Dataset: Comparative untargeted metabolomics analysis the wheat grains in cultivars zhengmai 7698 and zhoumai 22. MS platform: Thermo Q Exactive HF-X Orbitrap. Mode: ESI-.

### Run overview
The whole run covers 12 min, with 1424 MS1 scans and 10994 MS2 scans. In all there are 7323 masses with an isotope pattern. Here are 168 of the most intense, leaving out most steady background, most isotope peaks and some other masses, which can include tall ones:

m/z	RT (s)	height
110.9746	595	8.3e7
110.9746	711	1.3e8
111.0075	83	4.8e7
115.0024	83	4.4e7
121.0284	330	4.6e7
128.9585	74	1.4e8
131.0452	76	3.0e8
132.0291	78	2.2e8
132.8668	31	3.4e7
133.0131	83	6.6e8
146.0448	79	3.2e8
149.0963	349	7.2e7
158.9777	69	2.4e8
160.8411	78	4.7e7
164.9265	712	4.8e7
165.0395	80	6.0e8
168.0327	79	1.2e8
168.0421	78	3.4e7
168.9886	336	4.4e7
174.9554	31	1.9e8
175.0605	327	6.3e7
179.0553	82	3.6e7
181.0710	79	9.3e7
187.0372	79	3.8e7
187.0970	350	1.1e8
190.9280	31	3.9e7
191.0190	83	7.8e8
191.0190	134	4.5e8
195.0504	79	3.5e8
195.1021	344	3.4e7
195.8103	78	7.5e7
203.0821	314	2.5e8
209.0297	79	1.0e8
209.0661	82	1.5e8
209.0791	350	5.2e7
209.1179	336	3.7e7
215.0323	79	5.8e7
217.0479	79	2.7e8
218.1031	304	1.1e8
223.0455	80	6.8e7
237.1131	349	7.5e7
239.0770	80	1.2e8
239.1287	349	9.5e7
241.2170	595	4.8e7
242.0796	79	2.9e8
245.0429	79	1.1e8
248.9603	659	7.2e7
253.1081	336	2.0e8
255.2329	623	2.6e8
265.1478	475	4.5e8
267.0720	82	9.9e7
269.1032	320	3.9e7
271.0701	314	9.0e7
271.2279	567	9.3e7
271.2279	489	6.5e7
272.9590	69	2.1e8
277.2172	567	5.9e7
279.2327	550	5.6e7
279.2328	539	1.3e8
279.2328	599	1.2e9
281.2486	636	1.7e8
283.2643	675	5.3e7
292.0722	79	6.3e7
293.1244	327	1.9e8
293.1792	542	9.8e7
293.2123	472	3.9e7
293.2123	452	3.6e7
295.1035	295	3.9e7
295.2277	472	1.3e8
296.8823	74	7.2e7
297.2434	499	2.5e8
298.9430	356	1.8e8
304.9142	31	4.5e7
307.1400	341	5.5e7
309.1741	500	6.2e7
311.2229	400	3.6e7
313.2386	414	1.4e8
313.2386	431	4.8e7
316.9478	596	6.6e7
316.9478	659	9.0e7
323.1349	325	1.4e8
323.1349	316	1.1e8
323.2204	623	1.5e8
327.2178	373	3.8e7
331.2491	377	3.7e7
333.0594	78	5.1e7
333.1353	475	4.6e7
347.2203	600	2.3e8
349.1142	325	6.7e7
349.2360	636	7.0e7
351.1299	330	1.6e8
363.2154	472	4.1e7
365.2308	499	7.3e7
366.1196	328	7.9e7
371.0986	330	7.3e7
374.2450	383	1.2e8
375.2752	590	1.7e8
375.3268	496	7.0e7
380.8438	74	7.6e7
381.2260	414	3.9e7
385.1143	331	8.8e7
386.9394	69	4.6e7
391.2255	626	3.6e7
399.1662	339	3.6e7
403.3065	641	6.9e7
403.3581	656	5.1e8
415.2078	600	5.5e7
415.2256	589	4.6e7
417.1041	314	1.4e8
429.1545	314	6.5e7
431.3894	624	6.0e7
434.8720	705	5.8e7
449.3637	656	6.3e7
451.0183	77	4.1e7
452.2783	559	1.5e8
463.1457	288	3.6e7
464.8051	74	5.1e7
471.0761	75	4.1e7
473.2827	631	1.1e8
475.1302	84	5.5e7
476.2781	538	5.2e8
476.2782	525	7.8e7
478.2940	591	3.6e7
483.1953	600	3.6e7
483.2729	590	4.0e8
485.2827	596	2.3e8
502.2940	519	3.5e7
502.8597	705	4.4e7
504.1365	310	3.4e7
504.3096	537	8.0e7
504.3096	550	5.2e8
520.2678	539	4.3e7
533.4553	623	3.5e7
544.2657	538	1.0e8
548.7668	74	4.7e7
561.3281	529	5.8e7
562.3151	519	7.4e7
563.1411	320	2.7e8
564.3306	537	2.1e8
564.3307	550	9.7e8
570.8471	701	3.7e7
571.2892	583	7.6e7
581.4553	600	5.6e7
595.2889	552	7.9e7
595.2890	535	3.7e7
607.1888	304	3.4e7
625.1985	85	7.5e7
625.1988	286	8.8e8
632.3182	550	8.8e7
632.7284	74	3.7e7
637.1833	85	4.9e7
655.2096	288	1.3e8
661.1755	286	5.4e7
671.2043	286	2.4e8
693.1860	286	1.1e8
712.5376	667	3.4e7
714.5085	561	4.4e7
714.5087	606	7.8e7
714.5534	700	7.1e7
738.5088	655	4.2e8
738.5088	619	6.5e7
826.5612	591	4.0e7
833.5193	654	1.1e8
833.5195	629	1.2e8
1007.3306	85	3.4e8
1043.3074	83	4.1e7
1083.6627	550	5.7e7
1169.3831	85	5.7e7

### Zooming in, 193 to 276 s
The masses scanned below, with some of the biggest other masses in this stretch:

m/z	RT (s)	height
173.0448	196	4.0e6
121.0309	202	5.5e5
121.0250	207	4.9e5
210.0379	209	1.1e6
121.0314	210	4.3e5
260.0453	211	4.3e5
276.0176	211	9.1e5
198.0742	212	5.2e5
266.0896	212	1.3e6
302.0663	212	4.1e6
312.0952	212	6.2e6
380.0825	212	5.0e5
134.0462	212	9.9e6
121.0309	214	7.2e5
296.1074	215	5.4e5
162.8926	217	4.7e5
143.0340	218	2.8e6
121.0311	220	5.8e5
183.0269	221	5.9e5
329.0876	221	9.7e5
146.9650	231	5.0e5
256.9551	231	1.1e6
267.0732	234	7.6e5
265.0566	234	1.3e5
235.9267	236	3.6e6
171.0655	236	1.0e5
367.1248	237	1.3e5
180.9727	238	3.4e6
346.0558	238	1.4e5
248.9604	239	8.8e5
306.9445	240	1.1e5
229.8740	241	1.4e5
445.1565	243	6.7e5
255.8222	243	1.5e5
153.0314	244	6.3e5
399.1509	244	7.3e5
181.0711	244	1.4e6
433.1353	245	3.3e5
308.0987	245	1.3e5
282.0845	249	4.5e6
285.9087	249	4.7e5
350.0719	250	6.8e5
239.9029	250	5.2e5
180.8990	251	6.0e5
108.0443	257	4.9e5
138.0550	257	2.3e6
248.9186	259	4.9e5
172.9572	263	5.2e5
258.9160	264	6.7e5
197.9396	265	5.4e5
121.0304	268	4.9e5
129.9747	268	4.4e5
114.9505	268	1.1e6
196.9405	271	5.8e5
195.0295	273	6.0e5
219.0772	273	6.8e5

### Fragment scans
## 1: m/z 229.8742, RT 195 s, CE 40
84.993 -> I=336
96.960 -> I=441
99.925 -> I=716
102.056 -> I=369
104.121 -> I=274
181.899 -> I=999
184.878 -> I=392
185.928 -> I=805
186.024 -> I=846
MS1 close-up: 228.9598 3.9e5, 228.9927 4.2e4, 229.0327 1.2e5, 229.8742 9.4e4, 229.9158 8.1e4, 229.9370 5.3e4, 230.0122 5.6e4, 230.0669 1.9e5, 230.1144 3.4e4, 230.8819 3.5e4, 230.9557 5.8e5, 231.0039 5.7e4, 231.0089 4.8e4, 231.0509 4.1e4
Reads as inorganic or metal-containing ion. A better scan would help confirm this. (p = 0.78) The spectrum may be mixed.

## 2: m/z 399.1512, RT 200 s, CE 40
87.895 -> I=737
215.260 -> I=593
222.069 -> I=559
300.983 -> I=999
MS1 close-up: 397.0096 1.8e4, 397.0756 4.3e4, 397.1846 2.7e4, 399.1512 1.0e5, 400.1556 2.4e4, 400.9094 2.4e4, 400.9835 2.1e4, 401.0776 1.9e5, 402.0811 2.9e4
Best ion formula, uncertain: C15H27O12-. A better scan would help confirm this. Much of the strong signal is not assigned to this ion.

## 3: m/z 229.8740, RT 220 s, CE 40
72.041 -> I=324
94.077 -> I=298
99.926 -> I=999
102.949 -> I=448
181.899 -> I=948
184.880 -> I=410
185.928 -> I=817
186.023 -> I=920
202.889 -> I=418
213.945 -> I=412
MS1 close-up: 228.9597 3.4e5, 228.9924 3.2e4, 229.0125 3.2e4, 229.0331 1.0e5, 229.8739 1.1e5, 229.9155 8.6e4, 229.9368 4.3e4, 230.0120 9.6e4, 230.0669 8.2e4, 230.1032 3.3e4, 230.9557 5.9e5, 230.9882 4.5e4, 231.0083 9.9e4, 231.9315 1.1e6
Reads as inorganic or metal-containing ion. (p = 0.80) The spectrum may be mixed.

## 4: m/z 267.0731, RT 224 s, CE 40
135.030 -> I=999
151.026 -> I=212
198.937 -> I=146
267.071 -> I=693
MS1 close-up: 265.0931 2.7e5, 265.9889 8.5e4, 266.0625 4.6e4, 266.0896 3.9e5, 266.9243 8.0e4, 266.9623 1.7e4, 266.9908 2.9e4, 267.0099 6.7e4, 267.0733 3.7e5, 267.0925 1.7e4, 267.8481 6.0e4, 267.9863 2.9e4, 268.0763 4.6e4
Neutral losses: C5H8O4 to 135.030. Best ion formula, uncertain: C10H11N4O5-. (p = 0.68)

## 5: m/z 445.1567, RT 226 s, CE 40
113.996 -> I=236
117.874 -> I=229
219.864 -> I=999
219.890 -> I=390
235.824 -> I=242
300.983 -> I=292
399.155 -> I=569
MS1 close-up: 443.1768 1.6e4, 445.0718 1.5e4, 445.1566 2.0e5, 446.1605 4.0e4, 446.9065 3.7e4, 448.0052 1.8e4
Best ion formula, uncertain: C16H29O14-. Another ion of the same compound would help confirm this. Much of the strong signal is not assigned to this ion.

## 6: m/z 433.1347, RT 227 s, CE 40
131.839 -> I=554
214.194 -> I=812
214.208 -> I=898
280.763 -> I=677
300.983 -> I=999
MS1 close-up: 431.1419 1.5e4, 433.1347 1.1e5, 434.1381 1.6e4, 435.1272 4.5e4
Best ion formula, uncertain: C18H25O12-. A better scan would help confirm this. Much of the strong signal is not assigned to this ion.

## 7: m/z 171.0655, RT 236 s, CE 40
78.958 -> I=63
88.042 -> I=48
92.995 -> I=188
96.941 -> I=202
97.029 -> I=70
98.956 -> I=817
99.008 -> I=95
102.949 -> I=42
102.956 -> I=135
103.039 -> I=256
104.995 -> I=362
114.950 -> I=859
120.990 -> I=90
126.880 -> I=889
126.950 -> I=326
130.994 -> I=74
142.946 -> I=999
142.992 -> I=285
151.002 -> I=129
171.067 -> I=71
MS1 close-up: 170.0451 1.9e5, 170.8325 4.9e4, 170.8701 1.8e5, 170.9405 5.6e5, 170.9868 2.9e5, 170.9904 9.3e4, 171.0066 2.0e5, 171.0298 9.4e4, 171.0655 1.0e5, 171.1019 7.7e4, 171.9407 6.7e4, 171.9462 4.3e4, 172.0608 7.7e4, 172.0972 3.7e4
No confident match or formula. The spectrum may be mixed.

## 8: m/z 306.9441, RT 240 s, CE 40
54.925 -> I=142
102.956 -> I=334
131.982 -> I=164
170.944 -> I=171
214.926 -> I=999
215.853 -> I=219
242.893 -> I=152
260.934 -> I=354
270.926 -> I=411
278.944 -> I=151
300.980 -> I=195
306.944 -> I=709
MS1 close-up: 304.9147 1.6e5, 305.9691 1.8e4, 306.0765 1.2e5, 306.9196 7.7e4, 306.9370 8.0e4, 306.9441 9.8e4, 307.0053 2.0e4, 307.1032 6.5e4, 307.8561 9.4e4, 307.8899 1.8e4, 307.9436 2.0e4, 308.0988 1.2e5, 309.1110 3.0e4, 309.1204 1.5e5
Reads as inorganic or metal-containing ion. (p = 0.65) The spectrum may be mixed.

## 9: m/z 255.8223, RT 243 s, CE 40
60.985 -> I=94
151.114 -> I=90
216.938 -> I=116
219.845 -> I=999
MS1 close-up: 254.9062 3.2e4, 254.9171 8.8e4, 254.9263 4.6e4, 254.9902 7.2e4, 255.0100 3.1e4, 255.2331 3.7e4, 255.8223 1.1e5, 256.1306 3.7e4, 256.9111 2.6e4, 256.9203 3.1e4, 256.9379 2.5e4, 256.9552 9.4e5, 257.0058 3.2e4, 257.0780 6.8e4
Reads as inorganic or metal-containing ion. (p = 0.65)

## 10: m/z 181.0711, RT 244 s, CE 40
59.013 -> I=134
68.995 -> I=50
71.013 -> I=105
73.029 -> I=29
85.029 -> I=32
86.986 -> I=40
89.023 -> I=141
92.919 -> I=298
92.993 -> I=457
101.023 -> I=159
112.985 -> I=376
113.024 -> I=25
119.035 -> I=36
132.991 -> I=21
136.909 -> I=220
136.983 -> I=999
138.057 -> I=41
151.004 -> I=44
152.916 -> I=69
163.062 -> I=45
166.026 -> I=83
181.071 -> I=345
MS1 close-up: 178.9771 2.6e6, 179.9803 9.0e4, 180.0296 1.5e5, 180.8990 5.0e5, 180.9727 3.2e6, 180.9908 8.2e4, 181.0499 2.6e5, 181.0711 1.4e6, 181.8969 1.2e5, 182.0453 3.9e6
Ion formula C6H13O6-; adduct and structure open. A better scan would help confirm this. Much of the strong signal is not assigned to this ion. The spectrum may be mixed.

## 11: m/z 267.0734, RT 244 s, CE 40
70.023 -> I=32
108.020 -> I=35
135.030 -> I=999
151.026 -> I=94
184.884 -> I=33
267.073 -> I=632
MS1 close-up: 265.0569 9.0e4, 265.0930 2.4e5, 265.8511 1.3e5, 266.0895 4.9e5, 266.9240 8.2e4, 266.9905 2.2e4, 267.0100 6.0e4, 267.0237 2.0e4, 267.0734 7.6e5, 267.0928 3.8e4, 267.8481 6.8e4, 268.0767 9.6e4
Ion formula C10H11N4O5-; adduct and structure open. (p = 1.00)

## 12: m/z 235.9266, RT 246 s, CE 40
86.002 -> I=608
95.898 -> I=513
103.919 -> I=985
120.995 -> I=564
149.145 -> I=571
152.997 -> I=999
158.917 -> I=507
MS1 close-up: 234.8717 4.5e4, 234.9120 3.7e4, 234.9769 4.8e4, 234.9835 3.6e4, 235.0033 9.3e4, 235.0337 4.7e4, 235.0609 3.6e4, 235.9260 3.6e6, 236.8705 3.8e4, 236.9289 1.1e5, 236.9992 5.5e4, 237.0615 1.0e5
Reads as inorganic or metal-containing ion. A better scan would help confirm this. (p = 0.78)

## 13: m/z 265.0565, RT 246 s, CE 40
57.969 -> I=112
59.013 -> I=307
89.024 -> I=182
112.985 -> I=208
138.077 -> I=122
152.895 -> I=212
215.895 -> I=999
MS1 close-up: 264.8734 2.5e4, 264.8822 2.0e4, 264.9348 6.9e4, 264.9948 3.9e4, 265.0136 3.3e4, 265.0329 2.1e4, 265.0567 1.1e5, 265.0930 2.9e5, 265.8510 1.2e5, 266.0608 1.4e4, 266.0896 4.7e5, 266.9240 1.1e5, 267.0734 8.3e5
Reads as inorganic or metal-containing ion. (p = 0.65) The spectrum may be mixed.

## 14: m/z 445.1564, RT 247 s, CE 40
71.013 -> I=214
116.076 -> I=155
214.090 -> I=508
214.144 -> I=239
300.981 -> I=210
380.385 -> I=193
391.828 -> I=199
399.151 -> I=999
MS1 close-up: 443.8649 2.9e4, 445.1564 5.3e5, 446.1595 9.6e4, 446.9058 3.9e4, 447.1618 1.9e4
Best ion formula, uncertain: C16H29O14-. A better scan would help confirm this. Much of the strong signal is not assigned to this ion.

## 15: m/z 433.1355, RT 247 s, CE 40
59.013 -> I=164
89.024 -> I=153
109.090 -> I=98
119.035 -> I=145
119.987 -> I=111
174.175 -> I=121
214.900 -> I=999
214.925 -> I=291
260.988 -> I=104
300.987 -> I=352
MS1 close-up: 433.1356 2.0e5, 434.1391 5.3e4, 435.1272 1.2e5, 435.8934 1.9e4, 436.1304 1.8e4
No confident match or formula.

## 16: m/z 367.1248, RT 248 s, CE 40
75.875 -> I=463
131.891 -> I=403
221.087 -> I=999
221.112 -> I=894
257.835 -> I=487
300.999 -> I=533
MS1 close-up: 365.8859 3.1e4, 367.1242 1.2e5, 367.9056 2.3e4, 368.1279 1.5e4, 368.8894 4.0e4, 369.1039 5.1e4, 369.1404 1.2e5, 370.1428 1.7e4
Best ion formula, uncertain: C14H23O11-. A better scan would help confirm this. Much of the strong signal is not assigned to this ion.

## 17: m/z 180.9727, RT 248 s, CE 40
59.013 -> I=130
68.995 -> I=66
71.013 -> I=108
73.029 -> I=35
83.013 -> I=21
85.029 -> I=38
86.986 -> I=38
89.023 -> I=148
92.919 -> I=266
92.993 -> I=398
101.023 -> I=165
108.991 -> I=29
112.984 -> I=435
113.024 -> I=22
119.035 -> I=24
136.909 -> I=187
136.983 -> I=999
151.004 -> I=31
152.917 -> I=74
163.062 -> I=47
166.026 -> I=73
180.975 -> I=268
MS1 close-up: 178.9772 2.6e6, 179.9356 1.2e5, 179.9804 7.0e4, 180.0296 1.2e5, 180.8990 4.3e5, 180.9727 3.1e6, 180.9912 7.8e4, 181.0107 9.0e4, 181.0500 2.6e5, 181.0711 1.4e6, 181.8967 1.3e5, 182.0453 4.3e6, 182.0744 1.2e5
Reads as inorganic or metal-containing ion. (p = 0.80)

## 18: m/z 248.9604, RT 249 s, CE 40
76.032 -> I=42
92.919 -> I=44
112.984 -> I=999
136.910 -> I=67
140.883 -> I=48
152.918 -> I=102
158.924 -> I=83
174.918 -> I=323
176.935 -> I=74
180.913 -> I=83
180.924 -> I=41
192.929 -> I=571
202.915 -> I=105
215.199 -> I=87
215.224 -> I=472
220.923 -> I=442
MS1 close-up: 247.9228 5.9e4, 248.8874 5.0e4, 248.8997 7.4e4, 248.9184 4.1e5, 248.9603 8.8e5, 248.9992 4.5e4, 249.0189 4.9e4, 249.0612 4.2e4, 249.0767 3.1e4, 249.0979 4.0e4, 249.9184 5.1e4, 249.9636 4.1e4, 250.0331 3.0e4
Reads as inorganic or metal-containing ion. (p = 0.80)

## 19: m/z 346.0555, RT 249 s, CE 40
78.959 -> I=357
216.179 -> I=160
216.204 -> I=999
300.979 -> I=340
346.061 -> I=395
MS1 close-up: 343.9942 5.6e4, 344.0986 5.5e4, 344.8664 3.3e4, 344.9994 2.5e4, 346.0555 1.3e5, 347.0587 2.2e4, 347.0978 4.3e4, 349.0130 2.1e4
Best ion formula, uncertain: C10H13N5O7P-. A better scan would help confirm this. Much of the strong signal is not assigned to this ion.

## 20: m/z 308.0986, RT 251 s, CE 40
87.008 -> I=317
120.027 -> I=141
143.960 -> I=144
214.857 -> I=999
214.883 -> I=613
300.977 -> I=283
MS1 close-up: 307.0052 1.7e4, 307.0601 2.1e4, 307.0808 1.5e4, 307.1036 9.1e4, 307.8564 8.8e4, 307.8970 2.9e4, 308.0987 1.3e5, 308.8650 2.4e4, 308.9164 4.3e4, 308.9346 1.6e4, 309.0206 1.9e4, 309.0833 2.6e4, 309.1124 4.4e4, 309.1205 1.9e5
Best ion formula, uncertain: C11H18NO9-. A better scan would help confirm this. Much of the strong signal is not assigned to this ion.

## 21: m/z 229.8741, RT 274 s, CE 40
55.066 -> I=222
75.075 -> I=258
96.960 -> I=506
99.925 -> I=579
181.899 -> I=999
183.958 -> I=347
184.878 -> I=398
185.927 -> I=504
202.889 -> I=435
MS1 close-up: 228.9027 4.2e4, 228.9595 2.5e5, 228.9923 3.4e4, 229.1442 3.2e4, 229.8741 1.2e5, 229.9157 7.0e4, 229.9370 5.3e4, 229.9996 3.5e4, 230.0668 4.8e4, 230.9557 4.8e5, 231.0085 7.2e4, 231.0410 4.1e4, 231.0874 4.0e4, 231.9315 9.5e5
Reads as inorganic or metal-containing ion. (p = 0.80) The spectrum may be mixed.

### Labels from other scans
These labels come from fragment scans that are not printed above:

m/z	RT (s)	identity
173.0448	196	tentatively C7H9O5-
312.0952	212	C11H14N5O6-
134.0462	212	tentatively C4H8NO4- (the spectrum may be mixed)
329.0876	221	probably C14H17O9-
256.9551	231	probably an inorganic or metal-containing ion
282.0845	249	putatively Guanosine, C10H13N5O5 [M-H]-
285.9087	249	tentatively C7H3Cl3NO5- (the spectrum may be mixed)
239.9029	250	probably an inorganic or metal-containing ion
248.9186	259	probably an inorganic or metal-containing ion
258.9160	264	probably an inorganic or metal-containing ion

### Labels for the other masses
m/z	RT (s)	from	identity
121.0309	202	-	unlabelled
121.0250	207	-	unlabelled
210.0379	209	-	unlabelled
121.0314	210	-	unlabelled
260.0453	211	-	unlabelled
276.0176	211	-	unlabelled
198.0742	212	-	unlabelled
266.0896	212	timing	probably [M-H]- of the molecule that gives 312.0952 (C10H13N5O4)
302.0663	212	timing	probably [M+Cl]- of the molecule that gives 312.0952 (C10H13N5O4)
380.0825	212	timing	probably [M+HCOO+HCOONa]- of the molecule that gives 312.0952 (C10H13N5O4)
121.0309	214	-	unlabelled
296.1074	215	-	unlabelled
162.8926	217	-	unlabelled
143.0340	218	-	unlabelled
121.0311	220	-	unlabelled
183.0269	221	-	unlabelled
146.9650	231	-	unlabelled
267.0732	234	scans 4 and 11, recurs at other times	tentatively C10H11N4O5- (perhaps background, or a peak's tail)
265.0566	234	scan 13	probably an inorganic or metal-containing ion
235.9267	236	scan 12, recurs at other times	probably an inorganic or metal-containing ion (perhaps background, or a peak's tail)
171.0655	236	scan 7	unlabelled
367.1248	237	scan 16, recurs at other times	tentatively C14H23O11- (the spectrum may be mixed) (perhaps background, or a peak's tail)
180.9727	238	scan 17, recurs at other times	probably an inorganic or metal-containing ion (perhaps background, or a peak's tail)
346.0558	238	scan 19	tentatively C10H13N5O7P- (the spectrum may be mixed)
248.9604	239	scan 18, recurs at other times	probably an inorganic or metal-containing ion (perhaps background, or a peak's tail)
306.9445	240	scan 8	probably an inorganic or metal-containing ion
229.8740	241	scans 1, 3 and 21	probably an inorganic or metal-containing ion
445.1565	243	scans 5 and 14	tentatively C16H29O14- (the spectrum may be mixed)
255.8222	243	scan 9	probably an inorganic or metal-containing ion
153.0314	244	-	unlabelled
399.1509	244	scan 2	tentatively C15H27O12- (the spectrum may be mixed)
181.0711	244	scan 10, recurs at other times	probably C6H13O6- (the spectrum may be mixed) (perhaps background, or a peak's tail)
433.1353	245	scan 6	tentatively C18H25O12- (the spectrum may be mixed)
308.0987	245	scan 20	tentatively C11H18NO9- (the spectrum may be mixed)
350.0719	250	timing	probably [M-H+HCOONa]- of the molecule that gives 282.0845 (putatively Guanosine)
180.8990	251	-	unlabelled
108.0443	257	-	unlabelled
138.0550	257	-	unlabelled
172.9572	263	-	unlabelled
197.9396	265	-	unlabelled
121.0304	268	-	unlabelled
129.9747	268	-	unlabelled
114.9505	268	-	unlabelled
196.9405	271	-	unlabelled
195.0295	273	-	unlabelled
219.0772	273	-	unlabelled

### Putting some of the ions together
- At 212 s, 4 masses probably come from one molecule, C10H13N5O4: 312.0952 [M+HCOO]-, 266.0896 [M-H]-, 302.0663 [M+Cl]- and 380.0825 [M+HCOO+HCOONa]-.
- At 249 s, 2 masses probably come from one molecule, putatively Guanosine (C10H13N5O5): 282.0845 [M-H]- and 350.0719 [M-H+HCOONa]-.